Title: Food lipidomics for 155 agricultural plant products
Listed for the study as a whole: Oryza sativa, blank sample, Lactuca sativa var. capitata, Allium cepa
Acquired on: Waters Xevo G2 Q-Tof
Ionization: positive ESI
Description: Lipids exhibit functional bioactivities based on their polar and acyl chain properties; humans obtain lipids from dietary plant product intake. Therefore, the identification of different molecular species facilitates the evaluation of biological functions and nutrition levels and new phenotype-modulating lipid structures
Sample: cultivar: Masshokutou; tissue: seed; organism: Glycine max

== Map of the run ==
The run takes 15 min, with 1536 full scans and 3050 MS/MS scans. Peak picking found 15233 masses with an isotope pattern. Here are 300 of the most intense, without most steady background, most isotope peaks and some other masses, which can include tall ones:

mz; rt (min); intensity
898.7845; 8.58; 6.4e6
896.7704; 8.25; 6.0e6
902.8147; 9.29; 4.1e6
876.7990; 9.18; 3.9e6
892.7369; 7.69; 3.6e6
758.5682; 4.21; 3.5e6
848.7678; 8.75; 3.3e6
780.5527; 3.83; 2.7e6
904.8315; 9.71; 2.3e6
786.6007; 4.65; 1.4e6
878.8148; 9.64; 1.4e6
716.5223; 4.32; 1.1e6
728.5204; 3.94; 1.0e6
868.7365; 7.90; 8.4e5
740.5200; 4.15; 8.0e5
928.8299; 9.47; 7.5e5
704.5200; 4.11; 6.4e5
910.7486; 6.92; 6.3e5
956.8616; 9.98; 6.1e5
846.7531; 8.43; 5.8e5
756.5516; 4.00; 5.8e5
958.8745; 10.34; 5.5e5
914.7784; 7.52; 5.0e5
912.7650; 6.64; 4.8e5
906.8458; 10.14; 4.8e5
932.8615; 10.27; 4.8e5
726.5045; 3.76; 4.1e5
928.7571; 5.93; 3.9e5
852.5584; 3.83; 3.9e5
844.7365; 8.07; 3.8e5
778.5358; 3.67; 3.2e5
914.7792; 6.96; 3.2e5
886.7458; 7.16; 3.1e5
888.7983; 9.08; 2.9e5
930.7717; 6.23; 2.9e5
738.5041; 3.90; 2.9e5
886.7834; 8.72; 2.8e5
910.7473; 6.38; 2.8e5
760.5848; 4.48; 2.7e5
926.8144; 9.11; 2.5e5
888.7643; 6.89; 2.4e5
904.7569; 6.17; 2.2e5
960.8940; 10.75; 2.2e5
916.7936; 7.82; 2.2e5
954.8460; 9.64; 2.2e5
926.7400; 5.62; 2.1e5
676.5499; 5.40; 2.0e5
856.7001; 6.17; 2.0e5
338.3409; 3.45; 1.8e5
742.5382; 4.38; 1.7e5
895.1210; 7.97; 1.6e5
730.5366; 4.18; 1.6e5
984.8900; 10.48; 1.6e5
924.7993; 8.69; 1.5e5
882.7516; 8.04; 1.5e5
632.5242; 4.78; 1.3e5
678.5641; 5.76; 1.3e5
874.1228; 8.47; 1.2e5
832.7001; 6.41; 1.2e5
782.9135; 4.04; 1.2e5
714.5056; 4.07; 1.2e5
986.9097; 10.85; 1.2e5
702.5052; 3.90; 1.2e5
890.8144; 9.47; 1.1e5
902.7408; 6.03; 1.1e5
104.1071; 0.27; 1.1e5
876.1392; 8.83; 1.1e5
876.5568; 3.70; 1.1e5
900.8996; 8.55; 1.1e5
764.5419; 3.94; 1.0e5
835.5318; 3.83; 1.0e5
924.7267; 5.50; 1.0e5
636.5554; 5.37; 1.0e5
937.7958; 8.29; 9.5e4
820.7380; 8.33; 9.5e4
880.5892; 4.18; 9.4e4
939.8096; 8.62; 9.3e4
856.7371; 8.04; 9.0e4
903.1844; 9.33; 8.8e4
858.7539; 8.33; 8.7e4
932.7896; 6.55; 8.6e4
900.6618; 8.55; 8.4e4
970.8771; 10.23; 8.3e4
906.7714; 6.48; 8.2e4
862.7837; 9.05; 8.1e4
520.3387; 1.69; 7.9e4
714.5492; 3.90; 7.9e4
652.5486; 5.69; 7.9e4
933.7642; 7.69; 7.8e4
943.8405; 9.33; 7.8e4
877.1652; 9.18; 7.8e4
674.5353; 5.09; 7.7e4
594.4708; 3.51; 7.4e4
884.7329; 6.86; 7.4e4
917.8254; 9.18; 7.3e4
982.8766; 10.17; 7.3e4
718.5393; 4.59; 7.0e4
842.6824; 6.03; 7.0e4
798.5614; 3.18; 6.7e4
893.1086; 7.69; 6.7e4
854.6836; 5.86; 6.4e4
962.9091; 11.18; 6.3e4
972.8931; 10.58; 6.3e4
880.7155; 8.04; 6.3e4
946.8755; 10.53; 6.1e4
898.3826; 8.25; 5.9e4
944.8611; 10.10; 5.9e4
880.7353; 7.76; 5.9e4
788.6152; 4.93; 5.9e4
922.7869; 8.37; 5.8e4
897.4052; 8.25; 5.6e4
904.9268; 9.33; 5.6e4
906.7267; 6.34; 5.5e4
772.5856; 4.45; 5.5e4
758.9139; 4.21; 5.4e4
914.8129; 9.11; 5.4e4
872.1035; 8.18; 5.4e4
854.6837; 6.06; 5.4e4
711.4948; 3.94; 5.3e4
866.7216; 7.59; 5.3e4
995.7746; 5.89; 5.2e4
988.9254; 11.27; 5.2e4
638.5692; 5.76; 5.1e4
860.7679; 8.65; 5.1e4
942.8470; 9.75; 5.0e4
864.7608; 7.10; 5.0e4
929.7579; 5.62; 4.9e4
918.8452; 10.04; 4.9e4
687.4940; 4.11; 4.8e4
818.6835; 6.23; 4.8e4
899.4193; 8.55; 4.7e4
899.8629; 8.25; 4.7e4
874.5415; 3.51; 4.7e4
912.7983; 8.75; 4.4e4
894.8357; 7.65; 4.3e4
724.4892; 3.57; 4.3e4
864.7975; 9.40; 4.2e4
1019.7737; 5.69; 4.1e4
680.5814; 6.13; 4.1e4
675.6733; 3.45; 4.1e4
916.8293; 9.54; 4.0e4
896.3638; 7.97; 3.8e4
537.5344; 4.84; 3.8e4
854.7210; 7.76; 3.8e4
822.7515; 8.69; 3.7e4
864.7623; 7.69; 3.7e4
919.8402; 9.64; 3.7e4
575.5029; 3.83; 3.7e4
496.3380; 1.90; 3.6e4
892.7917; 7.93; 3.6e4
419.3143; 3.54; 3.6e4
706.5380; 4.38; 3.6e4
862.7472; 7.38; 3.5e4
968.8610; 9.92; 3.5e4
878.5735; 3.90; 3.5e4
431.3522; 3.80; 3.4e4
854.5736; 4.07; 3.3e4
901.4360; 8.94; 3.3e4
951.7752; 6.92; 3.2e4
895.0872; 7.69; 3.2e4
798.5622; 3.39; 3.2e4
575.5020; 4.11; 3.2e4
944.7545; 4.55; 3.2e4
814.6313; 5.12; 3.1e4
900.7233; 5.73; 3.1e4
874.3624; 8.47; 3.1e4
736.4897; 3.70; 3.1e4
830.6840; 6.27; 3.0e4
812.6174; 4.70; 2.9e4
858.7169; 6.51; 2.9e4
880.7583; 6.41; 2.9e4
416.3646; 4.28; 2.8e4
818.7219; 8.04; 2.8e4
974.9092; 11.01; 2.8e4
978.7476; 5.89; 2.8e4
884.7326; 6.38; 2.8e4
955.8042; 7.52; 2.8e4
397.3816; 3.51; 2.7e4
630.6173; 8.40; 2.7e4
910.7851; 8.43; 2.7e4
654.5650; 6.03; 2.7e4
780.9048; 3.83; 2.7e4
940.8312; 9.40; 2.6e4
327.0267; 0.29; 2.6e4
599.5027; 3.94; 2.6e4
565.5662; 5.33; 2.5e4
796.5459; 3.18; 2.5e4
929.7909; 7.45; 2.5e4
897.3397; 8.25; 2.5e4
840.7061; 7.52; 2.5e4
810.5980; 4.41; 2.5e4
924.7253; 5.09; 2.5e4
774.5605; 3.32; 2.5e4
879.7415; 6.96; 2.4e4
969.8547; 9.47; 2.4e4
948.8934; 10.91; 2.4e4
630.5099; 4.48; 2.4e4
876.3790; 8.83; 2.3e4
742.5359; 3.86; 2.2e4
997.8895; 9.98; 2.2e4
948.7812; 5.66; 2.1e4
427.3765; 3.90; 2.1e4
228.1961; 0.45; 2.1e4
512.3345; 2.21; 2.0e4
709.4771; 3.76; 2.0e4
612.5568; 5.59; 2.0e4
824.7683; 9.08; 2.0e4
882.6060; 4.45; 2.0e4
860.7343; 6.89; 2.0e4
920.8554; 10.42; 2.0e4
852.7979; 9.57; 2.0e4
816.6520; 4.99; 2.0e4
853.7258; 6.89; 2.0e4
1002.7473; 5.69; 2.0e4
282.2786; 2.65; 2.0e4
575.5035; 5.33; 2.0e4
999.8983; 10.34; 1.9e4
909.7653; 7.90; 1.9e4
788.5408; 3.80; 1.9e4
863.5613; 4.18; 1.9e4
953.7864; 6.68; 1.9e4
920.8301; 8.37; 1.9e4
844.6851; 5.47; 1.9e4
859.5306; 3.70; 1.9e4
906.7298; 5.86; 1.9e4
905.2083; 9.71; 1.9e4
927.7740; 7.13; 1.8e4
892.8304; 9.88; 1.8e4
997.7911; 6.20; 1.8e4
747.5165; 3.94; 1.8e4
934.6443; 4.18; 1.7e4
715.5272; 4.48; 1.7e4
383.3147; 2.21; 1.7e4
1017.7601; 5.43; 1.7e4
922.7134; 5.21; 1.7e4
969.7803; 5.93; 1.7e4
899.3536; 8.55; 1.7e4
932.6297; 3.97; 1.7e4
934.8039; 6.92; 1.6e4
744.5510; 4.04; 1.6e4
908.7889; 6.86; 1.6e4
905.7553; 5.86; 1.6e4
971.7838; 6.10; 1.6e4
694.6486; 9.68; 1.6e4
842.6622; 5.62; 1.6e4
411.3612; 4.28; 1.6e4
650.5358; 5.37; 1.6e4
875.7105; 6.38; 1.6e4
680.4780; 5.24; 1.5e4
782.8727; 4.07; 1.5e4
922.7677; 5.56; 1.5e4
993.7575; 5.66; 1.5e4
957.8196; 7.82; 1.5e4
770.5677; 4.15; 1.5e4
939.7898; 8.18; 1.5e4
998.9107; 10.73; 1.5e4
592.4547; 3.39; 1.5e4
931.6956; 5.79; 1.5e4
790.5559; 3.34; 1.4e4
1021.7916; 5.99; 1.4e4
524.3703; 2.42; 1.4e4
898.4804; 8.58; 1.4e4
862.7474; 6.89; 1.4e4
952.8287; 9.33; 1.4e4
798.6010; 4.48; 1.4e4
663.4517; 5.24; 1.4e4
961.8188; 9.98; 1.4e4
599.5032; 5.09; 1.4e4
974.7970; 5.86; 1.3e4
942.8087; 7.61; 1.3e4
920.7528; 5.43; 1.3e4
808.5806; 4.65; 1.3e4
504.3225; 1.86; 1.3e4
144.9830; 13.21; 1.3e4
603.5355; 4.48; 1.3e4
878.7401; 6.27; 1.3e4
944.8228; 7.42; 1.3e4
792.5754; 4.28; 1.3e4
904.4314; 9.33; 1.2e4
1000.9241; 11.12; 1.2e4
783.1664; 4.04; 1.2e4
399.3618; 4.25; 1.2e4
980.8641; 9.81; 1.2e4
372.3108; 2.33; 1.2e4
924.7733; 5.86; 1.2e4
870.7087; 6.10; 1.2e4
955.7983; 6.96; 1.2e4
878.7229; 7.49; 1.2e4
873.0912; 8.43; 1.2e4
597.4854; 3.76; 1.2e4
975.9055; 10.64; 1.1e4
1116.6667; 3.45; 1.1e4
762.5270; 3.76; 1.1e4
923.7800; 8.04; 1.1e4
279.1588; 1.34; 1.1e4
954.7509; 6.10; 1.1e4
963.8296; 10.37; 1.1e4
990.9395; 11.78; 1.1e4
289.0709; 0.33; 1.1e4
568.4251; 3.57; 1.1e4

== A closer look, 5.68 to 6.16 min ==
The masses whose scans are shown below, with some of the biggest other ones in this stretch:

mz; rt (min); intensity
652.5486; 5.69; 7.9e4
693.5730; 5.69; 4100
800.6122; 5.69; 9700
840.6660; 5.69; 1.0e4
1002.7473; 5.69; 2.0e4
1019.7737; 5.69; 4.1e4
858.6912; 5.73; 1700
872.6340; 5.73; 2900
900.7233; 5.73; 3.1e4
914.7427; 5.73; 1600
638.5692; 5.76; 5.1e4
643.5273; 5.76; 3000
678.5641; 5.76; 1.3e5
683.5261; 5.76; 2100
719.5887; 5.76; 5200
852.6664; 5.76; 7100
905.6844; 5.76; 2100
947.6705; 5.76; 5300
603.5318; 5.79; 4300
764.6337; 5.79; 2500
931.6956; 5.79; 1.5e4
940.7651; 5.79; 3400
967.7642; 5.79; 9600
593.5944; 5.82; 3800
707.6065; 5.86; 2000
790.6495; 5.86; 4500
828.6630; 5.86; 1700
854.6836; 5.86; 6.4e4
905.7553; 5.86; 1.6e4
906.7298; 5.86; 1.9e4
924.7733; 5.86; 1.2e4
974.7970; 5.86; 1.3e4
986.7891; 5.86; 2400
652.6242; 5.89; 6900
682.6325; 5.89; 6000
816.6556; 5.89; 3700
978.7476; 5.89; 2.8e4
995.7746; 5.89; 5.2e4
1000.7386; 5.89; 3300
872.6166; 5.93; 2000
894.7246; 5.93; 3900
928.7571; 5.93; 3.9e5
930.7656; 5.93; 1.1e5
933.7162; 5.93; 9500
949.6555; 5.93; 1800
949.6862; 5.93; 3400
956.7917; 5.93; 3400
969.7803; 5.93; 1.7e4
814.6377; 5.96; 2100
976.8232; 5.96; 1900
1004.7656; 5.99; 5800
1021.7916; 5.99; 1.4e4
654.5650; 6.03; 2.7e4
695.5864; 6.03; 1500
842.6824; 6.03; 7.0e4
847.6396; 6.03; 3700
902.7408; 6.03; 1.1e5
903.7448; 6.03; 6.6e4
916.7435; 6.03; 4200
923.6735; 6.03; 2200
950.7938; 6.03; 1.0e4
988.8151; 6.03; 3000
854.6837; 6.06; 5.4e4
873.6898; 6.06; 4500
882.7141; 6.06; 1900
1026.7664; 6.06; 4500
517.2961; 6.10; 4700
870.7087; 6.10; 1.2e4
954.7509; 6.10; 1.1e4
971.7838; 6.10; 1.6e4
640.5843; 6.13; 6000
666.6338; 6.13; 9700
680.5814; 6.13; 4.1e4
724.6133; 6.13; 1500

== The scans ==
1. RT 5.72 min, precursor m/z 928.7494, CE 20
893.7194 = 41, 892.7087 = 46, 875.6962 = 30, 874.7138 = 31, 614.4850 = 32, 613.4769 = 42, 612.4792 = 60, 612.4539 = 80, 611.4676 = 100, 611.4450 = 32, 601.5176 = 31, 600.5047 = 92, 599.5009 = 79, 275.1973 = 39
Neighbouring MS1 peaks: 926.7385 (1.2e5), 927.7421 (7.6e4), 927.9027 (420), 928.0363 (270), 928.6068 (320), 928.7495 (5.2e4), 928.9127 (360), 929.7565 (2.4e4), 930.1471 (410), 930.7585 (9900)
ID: The ion is C57H100NO8+. What was isolated is the M+2 isotope of that ion.

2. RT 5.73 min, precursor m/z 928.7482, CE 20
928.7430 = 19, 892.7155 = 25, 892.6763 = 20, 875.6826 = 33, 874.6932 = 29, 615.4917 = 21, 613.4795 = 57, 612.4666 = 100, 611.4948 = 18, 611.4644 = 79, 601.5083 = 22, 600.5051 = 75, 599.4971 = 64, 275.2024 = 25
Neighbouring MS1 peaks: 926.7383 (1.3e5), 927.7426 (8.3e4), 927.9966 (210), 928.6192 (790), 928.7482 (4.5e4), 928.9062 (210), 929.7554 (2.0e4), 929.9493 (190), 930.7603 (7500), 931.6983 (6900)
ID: The ion is C57H100NO8+. What was isolated is the M+2 isotope of that ion.

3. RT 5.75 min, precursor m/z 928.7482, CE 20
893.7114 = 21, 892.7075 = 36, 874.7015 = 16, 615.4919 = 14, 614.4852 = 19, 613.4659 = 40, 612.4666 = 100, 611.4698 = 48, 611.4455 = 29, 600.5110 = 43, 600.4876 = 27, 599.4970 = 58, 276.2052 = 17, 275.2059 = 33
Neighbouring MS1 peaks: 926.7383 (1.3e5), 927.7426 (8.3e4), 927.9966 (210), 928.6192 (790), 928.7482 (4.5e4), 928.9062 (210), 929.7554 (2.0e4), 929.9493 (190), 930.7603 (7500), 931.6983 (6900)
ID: The ion is C57H100NO8+. What was isolated is the M+2 isotope of that ion.

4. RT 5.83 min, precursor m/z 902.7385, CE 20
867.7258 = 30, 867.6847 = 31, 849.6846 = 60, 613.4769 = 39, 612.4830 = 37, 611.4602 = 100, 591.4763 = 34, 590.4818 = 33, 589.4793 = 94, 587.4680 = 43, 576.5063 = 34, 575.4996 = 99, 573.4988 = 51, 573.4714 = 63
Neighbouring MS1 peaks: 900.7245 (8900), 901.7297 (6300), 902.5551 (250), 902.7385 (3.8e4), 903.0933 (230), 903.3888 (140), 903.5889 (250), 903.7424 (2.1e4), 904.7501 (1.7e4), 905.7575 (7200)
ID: The ion is C55H100NO8+. A better scan would help confirm this.

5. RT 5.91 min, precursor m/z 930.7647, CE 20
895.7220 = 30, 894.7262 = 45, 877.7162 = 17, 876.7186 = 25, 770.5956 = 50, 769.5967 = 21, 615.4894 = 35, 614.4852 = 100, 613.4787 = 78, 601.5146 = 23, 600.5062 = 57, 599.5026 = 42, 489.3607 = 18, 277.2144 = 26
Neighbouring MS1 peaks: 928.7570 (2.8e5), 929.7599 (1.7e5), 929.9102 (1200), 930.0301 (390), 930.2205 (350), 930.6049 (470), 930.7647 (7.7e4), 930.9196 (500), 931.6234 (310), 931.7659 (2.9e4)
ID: The ion is C57H102NO8+. What was isolated is the M+2 isotope of that ion.

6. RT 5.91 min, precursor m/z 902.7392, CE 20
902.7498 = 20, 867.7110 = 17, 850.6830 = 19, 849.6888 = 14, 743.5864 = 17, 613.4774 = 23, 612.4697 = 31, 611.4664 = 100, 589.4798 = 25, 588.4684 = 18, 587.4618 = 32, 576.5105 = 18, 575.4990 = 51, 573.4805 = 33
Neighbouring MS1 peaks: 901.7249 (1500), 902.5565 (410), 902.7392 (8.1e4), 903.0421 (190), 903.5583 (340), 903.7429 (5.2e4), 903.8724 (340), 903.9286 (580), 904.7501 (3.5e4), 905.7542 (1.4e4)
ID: The ion is C55H100NO8+. A better scan would help confirm this.

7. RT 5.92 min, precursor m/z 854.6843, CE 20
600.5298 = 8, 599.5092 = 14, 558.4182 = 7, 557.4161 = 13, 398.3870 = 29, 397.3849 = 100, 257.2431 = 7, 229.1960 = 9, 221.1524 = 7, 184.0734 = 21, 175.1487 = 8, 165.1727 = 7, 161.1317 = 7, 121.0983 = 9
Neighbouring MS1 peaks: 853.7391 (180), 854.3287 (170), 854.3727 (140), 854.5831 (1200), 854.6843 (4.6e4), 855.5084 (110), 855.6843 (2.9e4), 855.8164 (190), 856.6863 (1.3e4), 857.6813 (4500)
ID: Likely formula C53H88O7 ([M+NH4]+, ion C53H92NO7+). Likely class: Steroids and steroid derivatives.
Ranked candidates for C53H88O7 [M+NH4]+: CCCCCC=CCC=CCCCCCCCC(=O)OCC1OC(OC2CCC3(C)C(=CCC4C3CCC3(C)C(C(C)CCC(CC)C(C)C)CCC43)C2)C(O)C(O)C1=O (in silico) 0.15; CCCCCCC=CCC=CCCCCCCCC(=O)OCC1OC(OC2CCC3(C)C(=CCC4C3CCC3(C)C(C(C)C=CC(C)C(C)C)CCC43)C2)C(O)C(O)C1O 0.08; not listed 0.77
Annotated peaks: 558.4182 C34H56NO5+; 397.3849 C29H49+; 229.1960 C17H25+; 221.1524 C14H21O2+; 175.1487 C13H19+; 161.1317 C12H17+

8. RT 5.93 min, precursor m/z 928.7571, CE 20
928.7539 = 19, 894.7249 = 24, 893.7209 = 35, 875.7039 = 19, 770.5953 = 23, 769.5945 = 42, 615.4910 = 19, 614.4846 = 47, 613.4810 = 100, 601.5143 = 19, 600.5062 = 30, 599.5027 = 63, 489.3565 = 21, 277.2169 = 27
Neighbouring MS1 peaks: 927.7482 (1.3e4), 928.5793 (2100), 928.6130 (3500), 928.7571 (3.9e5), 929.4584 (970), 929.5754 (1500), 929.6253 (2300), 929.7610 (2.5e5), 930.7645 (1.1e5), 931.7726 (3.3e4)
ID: The ion is C57H102NO8+.
Annotated peaks: 928.7539 C57H102NO8+ precursor; 893.7209 C57H97O7+ loss of H2O + NH3; 770.5953 C47H80NO7+; 769.5945 C48H81O7+; 613.4810 C39H65O5+; 599.5027 C39H67O4+; 489.3565 C30H49O5+; 277.2169 C18H29O2+

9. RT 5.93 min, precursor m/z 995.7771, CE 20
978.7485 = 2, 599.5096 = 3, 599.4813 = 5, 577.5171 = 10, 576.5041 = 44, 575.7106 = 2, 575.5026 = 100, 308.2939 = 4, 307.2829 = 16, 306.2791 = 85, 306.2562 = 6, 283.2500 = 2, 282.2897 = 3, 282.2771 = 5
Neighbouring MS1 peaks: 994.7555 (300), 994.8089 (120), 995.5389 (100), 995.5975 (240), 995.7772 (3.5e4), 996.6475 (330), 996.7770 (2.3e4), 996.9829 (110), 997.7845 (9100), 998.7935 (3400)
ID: Likely formula C57H104NO9P ([M+NH4]+, ion C57H108N2O9P+). Likely class: Glycerophospholipids.
Annotated peaks: 308.2939 C20H38NO+; 306.2791 C20H36NO+

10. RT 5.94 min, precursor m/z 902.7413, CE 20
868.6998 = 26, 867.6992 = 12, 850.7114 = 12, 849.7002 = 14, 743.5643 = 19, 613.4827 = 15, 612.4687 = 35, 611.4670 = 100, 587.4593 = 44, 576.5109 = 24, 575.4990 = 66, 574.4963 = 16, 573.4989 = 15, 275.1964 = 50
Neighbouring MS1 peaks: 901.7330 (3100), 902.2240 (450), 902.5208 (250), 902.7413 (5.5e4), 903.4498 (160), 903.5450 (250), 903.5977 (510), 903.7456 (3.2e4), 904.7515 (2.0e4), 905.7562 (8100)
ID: The ion is C55H100NO8+. A better scan would help confirm this.

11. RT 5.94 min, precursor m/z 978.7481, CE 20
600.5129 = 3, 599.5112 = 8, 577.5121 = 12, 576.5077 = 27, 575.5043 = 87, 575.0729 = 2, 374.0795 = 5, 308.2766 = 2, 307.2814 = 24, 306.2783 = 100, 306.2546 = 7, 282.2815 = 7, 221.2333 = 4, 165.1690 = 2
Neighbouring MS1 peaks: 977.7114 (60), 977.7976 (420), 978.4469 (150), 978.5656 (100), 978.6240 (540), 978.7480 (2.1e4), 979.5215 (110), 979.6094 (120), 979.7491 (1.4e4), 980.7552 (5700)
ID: Elutes with scan 9, and the two masses fit one molecule, C57H104NO9P, as [M+NH4]+ there and [M+H]+ here. So this ion is probably C57H105NO9P+.
Ranked candidates for C57H104NO9P [M+H]+: CCCCCC=CCC=CCCCCCCCC(=O)NCCOP(=O)(O)OCC(COC(=O)CCCCCCCCCCCCCCC)OC(=O)CCCCCCCC=CCC=CCCCCC 0.45; CCCCCC=CCC=CCCCCCCCC(=O)NCCOP(=O)(O)OCC(COC(=O)CCCCCCCC=CCC=CCCCCC)OC(=O)CCCCCCCCCCCCCCC 0.25; not listed 0.30
Annotated peaks: 575.5043 C37H67O4+; 306.2783 C20H36NO+

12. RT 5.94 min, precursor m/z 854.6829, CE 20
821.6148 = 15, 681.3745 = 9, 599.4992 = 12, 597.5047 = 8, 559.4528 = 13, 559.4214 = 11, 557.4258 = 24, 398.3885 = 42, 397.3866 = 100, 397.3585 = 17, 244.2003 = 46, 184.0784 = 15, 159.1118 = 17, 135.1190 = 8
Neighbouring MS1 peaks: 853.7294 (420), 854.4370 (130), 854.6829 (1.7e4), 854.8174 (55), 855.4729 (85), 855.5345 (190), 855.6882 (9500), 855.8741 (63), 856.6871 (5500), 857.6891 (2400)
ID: Ion formula probably C53H92NO7+. A better scan would help confirm this.

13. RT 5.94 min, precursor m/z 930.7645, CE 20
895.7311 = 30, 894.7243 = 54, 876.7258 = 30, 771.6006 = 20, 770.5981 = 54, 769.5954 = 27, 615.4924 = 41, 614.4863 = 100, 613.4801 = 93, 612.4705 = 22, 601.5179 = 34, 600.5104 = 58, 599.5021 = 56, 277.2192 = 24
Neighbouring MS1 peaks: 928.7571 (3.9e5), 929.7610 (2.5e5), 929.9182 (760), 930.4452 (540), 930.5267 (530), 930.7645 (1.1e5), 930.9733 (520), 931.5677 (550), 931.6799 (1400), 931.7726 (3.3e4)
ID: The ion is C57H102NO8+. Likely class: Glycerolipids. What was isolated is the M+2 isotope of that ion.

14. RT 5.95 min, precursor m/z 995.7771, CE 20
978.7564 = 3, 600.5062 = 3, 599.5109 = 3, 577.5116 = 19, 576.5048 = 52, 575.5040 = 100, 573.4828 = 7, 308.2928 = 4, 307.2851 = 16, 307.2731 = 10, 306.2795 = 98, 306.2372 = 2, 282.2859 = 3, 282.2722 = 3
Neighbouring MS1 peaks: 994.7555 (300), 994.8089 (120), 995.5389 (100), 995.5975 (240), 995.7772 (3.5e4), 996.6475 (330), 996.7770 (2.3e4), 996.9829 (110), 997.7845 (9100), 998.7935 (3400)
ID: Likely formula C57H104NO9P ([M+NH4]+, ion C57H108N2O9P+). Likely class: Glycerophospholipids.
Annotated peaks: 307.2731 C19H35N2O+; 306.2795 C20H36NO+

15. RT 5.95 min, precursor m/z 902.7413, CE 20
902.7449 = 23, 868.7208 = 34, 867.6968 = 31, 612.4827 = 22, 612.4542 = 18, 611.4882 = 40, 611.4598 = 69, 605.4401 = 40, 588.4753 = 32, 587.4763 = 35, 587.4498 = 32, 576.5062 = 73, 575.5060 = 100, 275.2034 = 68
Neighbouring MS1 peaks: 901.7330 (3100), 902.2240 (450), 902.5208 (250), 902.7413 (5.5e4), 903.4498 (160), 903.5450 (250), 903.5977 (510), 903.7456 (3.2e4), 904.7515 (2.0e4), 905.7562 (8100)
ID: Ion formula probably C55H100NO8+.

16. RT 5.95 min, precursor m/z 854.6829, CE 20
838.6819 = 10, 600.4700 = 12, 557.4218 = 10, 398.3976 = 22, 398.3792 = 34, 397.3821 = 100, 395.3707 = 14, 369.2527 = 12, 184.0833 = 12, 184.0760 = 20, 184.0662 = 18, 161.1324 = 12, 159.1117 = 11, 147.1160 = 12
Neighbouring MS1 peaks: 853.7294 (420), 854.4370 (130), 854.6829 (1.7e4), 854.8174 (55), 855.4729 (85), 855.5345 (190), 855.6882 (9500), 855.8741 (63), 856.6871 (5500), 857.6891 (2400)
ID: Ion formula probably C53H92NO7+. Likely class: Steroids and steroid derivatives.
Annotated peaks: 557.4218 C35H57O5+; 398.3976 C25H52NO2+; 398.3792 C28H48N+; 397.3821 C29H49+; 369.2527 C20H35NO5+•; 184.0760 C12H10NO+; 161.1324 C12H17+; 147.1160 C11H15+

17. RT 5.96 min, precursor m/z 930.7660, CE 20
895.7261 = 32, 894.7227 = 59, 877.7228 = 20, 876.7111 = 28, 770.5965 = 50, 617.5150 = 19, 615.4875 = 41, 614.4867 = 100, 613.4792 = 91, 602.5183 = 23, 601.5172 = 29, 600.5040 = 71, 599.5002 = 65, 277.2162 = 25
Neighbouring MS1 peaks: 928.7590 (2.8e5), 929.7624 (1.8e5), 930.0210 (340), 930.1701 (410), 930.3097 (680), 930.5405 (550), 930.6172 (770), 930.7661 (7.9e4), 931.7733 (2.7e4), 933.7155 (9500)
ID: The ion is C57H102NO8+. What was isolated is the M+2 isotope of that ion.

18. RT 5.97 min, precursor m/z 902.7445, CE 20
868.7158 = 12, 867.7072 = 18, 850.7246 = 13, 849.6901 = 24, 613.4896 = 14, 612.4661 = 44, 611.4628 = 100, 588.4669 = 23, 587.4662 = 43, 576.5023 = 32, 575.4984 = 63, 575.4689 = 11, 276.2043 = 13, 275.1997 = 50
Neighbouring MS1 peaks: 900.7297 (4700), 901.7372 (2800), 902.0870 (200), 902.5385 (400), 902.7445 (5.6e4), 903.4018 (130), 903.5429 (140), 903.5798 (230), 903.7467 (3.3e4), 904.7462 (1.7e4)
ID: The ion is C55H100NO8+. A better scan would help confirm this.

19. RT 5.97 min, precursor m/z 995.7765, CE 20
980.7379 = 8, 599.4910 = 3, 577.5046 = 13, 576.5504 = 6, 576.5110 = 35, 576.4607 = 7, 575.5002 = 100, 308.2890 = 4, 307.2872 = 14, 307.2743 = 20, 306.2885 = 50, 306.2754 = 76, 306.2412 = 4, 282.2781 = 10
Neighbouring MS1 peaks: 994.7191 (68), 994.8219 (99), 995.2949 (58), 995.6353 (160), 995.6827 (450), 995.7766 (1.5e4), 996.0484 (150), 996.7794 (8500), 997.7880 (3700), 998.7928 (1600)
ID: Probably PS O-51:5, C57H104NO9P, as [M+NH4]+.
Annotated peaks: 576.5110 C33H71NO4P+; 576.4607 C35H62NO5+; 282.2781 C18H36NO+

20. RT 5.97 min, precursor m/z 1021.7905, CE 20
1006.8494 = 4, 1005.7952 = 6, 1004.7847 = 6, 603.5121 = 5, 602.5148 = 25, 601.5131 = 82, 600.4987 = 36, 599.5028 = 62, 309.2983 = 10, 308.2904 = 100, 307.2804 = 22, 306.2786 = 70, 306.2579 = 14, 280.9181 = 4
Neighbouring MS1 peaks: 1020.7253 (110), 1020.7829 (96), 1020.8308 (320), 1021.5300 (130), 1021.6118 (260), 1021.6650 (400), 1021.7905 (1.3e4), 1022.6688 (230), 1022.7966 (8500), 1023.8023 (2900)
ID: Likely formula C59H106NO9P ([M+NH4]+, ion C59H110N2O9P+).
Ranked candidates for C59H106NO9P [M+NH4]+: CCCCCC=CCC=CCCCCCCCC(=O)NCCOP(=O)(O)OCC(COC(=O)CCCCCCCC=CCCCCCCCC)OC(=O)CCCCCCCC=CCC=CCCCCC 0.18; not listed 0.82
Annotated peaks: 600.4987 C38H66NO4+; 306.2786 C20H36NO+

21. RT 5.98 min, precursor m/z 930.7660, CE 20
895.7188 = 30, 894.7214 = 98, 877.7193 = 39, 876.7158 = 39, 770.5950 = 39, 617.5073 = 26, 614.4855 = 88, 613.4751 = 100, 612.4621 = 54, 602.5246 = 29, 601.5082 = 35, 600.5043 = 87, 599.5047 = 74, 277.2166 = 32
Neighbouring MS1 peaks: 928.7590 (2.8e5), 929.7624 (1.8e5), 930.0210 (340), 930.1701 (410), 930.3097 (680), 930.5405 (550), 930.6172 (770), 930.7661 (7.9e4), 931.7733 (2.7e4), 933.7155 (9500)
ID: The ion is C57H102NO8+. Likely class: Glycerolipids. What was isolated is the M+2 isotope of that ion.

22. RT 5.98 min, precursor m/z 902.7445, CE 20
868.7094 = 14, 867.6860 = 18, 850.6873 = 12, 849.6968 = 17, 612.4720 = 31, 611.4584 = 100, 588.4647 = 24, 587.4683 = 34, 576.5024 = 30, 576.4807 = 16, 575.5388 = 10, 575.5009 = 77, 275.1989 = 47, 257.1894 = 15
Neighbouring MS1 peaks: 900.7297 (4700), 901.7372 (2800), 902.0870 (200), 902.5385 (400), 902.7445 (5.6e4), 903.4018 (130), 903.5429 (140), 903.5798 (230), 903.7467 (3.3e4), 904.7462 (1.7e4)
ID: The ion is C55H100NO8+.
Annotated peaks: 850.6873 C54H92NO6+; 849.6968 C55H93O6+ loss of 2 H2O + NH3; 612.4720 C39H64O5+•; 588.4647 C36H62NO5+; 587.4683 C37H63O5+; 576.4807 C32H66NO7+; 575.5388 C38H71O3+; 575.5009 C37H67O4+; 275.1989 C18H27O2+; 257.1894 C18H25O+

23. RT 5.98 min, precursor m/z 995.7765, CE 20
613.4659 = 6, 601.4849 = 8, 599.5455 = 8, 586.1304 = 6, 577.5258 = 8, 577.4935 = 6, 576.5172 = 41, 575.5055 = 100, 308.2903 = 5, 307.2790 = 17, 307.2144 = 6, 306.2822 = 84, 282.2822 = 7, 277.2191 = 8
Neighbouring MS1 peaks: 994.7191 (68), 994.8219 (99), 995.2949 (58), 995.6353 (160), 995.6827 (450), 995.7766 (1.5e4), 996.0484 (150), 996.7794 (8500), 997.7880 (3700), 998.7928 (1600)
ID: Tentatively CCCCCC=CCC=CCCCCCCCC(=O)NCCOP(=O)(O)OCC(COC(=O)CCCCCCCC=CCCCCCCCC)OC(=O)CCCCC=CCCCCCCCCC or a related isomer (C57H104NO9P, [M+NH4]+).
Annotated peaks: 576.5172 C33H70NO6+; 307.2144 C14H32N2O3P+

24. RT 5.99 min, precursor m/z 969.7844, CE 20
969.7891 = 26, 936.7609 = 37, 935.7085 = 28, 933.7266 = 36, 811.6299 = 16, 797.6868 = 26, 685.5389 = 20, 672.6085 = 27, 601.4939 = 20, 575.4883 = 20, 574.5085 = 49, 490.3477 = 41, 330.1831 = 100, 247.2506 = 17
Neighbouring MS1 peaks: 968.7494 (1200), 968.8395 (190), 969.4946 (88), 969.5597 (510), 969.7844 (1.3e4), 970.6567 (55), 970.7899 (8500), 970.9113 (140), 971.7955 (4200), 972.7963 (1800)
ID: The ion is C59H105N2O8+. This ion alone may not settle the call.
Annotated peaks: 969.7891 C59H105N2O8+ precursor; 811.6299 C50H85NO7+•; 797.6868 C48H93O8+; 672.6085 C47H78NO+; 601.4939 C37H65N2O4+; 575.4883 C33H67O7+; 490.3477 C36H44N+; 330.1831 C20H26O4+•

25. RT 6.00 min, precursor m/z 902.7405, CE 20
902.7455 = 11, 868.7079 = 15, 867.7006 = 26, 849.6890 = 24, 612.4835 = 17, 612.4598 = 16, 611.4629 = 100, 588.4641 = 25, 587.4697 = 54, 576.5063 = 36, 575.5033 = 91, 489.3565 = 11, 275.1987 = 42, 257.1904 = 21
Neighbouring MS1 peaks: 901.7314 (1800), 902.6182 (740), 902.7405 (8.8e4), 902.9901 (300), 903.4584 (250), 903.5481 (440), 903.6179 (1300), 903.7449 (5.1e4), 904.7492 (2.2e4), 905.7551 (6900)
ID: The ion is C55H100NO8+. Likely class: Glycerolipids.
Annotated peaks: 902.7455 C55H100NO8+ precursor; 612.4835 C35H66NO7+; 612.4598 C35H64O8+•; 588.4641 C36H62NO5+; 587.4697 C37H63O5+; 575.5033 C37H67O4+; 489.3565 C30H49O5+; 257.1904 C18H25O+

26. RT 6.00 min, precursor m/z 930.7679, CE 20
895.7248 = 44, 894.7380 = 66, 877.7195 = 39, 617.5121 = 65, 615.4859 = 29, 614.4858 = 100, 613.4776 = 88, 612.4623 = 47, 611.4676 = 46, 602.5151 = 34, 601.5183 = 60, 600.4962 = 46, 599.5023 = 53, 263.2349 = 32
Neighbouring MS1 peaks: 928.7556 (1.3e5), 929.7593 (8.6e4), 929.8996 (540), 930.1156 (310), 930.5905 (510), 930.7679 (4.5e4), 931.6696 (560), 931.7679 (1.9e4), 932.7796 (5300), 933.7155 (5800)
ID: Ion formula probably C57H102NO8+. What was isolated is the M+2 isotope of that ion.

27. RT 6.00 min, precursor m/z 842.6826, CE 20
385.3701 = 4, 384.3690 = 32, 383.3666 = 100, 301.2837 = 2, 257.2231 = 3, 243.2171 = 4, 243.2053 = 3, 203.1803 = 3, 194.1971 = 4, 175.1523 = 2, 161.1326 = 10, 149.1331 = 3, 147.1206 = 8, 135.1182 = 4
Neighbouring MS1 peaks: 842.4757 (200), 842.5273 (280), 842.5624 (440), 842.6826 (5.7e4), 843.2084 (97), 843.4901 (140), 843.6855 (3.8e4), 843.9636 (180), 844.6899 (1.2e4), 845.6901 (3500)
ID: Likely formula C52H88O7 ([M+NH4]+, ion C52H92NO7+). A better scan would help confirm this.
Annotated peaks: 383.3666 C28H47+; 161.1326 C12H17+

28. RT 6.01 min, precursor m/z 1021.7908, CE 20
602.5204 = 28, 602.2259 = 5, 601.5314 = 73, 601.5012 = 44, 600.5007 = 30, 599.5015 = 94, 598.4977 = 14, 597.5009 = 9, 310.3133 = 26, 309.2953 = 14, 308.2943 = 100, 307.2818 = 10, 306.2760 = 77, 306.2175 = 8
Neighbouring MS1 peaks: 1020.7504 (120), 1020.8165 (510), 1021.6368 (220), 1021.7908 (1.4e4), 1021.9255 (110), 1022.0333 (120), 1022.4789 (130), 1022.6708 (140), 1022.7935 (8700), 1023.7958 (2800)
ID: Likely formula C59H106NO9P ([M+NH4]+, ion C59H110N2O9P+). Likely class: Glycerophospholipids. This ion alone may not settle the call.
Annotated peaks: 600.5007 C38H66NO4+; 598.4977 C35H69NO4P+; 308.2943 C20H38NO+; 306.2175 C15H33NO3P+

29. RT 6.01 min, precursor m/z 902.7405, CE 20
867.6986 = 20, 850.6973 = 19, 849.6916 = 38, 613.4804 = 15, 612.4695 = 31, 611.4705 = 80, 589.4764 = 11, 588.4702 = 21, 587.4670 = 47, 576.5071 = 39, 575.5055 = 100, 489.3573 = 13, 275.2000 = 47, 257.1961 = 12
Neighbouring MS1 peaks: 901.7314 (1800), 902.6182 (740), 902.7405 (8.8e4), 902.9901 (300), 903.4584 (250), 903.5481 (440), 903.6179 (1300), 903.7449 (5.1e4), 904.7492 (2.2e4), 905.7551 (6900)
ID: Ion formula probably C55H100NO8+. A better scan would help confirm this.

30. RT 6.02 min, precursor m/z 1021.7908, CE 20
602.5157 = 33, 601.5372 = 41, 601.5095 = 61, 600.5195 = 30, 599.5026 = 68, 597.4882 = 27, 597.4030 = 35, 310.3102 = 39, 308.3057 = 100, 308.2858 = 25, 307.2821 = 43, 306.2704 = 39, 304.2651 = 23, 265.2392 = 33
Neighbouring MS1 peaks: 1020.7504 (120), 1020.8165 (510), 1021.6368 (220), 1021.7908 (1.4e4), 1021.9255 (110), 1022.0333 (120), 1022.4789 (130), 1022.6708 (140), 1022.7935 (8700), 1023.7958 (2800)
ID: Ion formula probably C59H110N2O9P+.
Annotated peaks: 602.5157 C38H68NO4+; 601.5372 C36H73O6+; 600.5195 C35H70NO6+; 310.3102 C20H40NO+; 304.2651 C20H34NO+

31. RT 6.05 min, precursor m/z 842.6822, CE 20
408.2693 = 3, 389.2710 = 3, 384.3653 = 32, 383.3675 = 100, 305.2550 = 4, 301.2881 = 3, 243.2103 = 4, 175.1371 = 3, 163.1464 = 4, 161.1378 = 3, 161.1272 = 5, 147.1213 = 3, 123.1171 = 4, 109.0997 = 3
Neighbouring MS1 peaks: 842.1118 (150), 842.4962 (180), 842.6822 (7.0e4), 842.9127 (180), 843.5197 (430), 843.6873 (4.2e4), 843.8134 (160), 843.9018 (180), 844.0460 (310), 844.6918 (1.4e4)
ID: Tentatively CCCCCC=CCC=CCCCCCCCC(=O)OCC1OC(OC2CCC3(C)C(=CCC4C3CCC3(C)C(C(C)CCC(C)C(C)C)CCC43)C2)C(O)C(O)C1O or a related isomer (C52H88O7, [M+NH4]+). Likely class: Steroids and steroid derivatives.
Annotated peaks: 383.3675 C28H47+

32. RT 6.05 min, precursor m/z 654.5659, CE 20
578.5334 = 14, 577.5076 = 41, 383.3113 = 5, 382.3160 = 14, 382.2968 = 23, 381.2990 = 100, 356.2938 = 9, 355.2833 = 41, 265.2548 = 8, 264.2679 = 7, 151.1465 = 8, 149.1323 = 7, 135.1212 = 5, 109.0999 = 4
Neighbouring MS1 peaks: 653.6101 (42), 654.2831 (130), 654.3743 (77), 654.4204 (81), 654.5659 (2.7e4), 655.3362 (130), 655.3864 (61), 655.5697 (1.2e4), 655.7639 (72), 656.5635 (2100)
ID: Ion formula probably C39H76NO6+. A better scan would help confirm this.
Annotated peaks: 577.5076 C36H67NO4+•; 382.2968 C22H40NO4+; 381.2990 C23H41O4+; 356.2938 C24H38NO+; 355.2833 C21H39O4+; 264.2679 C18H34N+; 149.1323 C11H17+

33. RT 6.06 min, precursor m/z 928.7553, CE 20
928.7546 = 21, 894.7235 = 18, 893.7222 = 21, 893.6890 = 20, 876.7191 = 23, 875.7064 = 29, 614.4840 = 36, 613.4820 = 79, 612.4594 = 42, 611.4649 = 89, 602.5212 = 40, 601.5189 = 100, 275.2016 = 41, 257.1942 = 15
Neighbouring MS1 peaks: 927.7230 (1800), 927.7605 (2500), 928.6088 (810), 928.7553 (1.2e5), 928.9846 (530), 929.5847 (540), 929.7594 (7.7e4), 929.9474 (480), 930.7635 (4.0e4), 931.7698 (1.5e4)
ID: Ion formula probably C57H102NO8+.
Annotated peaks: 928.7546 C57H102NO8+ precursor; 894.7235 C56H96NO7+; 893.7222 C57H97O7+ loss of H2O + NH3; 876.7191 C57H96O6+•; 613.4820 C39H65O5+; 611.4649 C39H63O5+; 601.5189 C39H69O4+; 275.2016 C18H27O2+

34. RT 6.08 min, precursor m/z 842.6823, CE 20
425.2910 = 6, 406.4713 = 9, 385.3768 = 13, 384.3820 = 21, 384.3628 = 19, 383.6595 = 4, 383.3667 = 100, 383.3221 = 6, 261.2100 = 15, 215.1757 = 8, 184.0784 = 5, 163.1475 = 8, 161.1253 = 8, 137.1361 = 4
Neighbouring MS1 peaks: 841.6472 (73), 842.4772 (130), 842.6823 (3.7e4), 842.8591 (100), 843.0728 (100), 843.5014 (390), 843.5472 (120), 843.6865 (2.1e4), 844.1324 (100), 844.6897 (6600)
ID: Ion formula probably C52H92NO7+. Likely class: Steroids and steroid derivatives.
Annotated peaks: 425.2910 C24H41O6+; 384.3820 C24H50NO2+; 384.3628 C27H46N+; 383.3667 C28H47+; 261.2100 C17H27NO+•; 163.1475 C12H19+

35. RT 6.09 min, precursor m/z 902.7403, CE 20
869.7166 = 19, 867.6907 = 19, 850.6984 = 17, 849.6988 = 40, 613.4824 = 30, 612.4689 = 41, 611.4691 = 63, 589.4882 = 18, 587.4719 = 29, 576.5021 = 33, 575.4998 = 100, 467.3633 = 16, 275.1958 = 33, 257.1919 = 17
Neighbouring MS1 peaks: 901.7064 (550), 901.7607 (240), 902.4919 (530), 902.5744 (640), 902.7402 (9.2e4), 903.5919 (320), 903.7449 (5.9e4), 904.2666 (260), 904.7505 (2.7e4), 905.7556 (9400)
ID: Ion formula probably C55H100NO8+. A better scan would help confirm this.

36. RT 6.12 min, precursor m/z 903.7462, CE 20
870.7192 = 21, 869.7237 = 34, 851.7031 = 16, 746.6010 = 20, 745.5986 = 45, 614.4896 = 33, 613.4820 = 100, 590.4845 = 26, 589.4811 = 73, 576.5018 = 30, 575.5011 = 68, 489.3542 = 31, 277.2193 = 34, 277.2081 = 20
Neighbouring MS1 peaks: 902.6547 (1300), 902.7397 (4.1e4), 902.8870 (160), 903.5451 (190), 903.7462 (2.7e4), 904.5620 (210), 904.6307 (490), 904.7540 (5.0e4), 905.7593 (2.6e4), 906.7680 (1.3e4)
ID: The ion is C55H100NO8+. What was isolated is the M+1 isotope of that ion.

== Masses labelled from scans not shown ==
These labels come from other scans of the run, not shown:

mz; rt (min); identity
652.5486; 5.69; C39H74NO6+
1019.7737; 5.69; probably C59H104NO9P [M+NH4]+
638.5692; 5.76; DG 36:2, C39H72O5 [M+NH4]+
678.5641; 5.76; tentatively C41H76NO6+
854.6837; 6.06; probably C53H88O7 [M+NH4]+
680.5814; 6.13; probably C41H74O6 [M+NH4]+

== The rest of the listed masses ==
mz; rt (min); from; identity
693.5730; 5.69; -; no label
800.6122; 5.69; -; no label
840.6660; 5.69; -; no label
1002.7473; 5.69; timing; probably [M+H]+ of the molecule that gives 1019.7737 (C59H104NO9P)
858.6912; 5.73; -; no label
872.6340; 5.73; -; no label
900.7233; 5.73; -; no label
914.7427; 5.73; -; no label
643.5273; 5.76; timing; probably [M+Na]+ of the molecule that gives 638.5692 (DG 36:2)
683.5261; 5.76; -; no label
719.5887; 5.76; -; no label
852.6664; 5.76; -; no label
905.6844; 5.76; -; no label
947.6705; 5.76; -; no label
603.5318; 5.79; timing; probably [M+H-H2O]+ of the molecule that gives 638.5692 (DG 36:2)
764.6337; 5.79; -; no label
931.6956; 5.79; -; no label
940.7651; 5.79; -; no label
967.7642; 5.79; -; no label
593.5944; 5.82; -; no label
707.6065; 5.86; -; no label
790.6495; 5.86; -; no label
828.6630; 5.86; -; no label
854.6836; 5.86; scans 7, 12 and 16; probably C53H88O7 [M+NH4]+
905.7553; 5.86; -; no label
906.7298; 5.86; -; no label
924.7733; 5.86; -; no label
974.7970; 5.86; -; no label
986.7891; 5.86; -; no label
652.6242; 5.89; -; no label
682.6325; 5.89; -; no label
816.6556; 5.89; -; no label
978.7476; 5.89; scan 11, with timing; probably [M+H]+ of the molecule that gives 995.7746 (likely PS O-51:5)
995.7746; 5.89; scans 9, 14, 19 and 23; likely PS O-51:5, C57H104NO9P [M+NH4]+
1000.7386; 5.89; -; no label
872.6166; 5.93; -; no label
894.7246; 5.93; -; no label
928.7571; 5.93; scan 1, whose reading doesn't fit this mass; no label
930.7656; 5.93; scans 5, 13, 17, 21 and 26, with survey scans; probably an isotope peak of 928.7571
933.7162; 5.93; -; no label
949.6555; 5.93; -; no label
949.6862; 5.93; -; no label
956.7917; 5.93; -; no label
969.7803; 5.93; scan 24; probably C59H105N2O8+
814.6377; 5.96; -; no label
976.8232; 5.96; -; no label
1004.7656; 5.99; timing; probably [M+H]+ of the molecule that gives 1021.7916 (C59H106NO9P)
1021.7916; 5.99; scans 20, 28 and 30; probably C59H106NO9P [M+NH4]+
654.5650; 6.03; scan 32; tentatively C39H76NO6+
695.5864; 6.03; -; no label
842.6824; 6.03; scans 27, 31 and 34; tentatively CCCCCC=CCC=CCCCCCCCC(=O)OCC1OC(OC2CCC3(C)C(=CCC4C3CCC3(C)C(C(C)CCC(C)C(C)C)CCC43)C2)C(O)C(O)C1O or an isomer, C52H88O7 [M+NH4]+
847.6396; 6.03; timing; probably [M+Na]+ of the molecule that gives 842.6824 (C52H88O7)
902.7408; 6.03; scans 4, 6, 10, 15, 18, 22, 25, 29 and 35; probably C55H100NO8+
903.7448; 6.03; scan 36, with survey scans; probably an isotope peak of 902.7408
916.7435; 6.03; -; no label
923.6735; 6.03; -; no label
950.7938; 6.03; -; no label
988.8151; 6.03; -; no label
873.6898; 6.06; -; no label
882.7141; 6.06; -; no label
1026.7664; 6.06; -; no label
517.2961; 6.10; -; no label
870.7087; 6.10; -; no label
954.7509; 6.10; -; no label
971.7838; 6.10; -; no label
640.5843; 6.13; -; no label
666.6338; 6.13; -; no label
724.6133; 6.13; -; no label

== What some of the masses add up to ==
- At 5.69 min, 2 masses probably come from one molecule, C59H104NO9P: 1019.7737 [M+NH4]+ and 1002.7473 [M+H]+.
- At 5.76 min, 3 masses probably come from one molecule, DG 36:2 (C39H72O5): 638.5692 [M+NH4]+, 643.5273 [M+Na]+ and 603.5318 [M+H-H2O]+.
- At 5.89 min, 2 masses probably come from one molecule, likely PS O-51:5 (C57H104NO9P): 995.7746 [M+NH4]+ and 978.7476 [M+H]+.
- At 5.99 min, 2 masses probably come from one molecule, C59H106NO9P: 1021.7916 [M+NH4]+ and 1004.7656 [M+H]+.
- At 6.03 min, 2 masses probably come from one molecule, tentatively CCCCCC=CCC=CCCCCCCCC(=O)OCC1OC(OC2CCC3(C)C(=CCC4C3CCC3(C)C(C(C)CCC(C)C(C)C)CCC43)C2)C(O)C(O)C1O or an isomer (C52H88O7): 842.6824 [M+NH4]+ and 847.6396 [M+Na]+.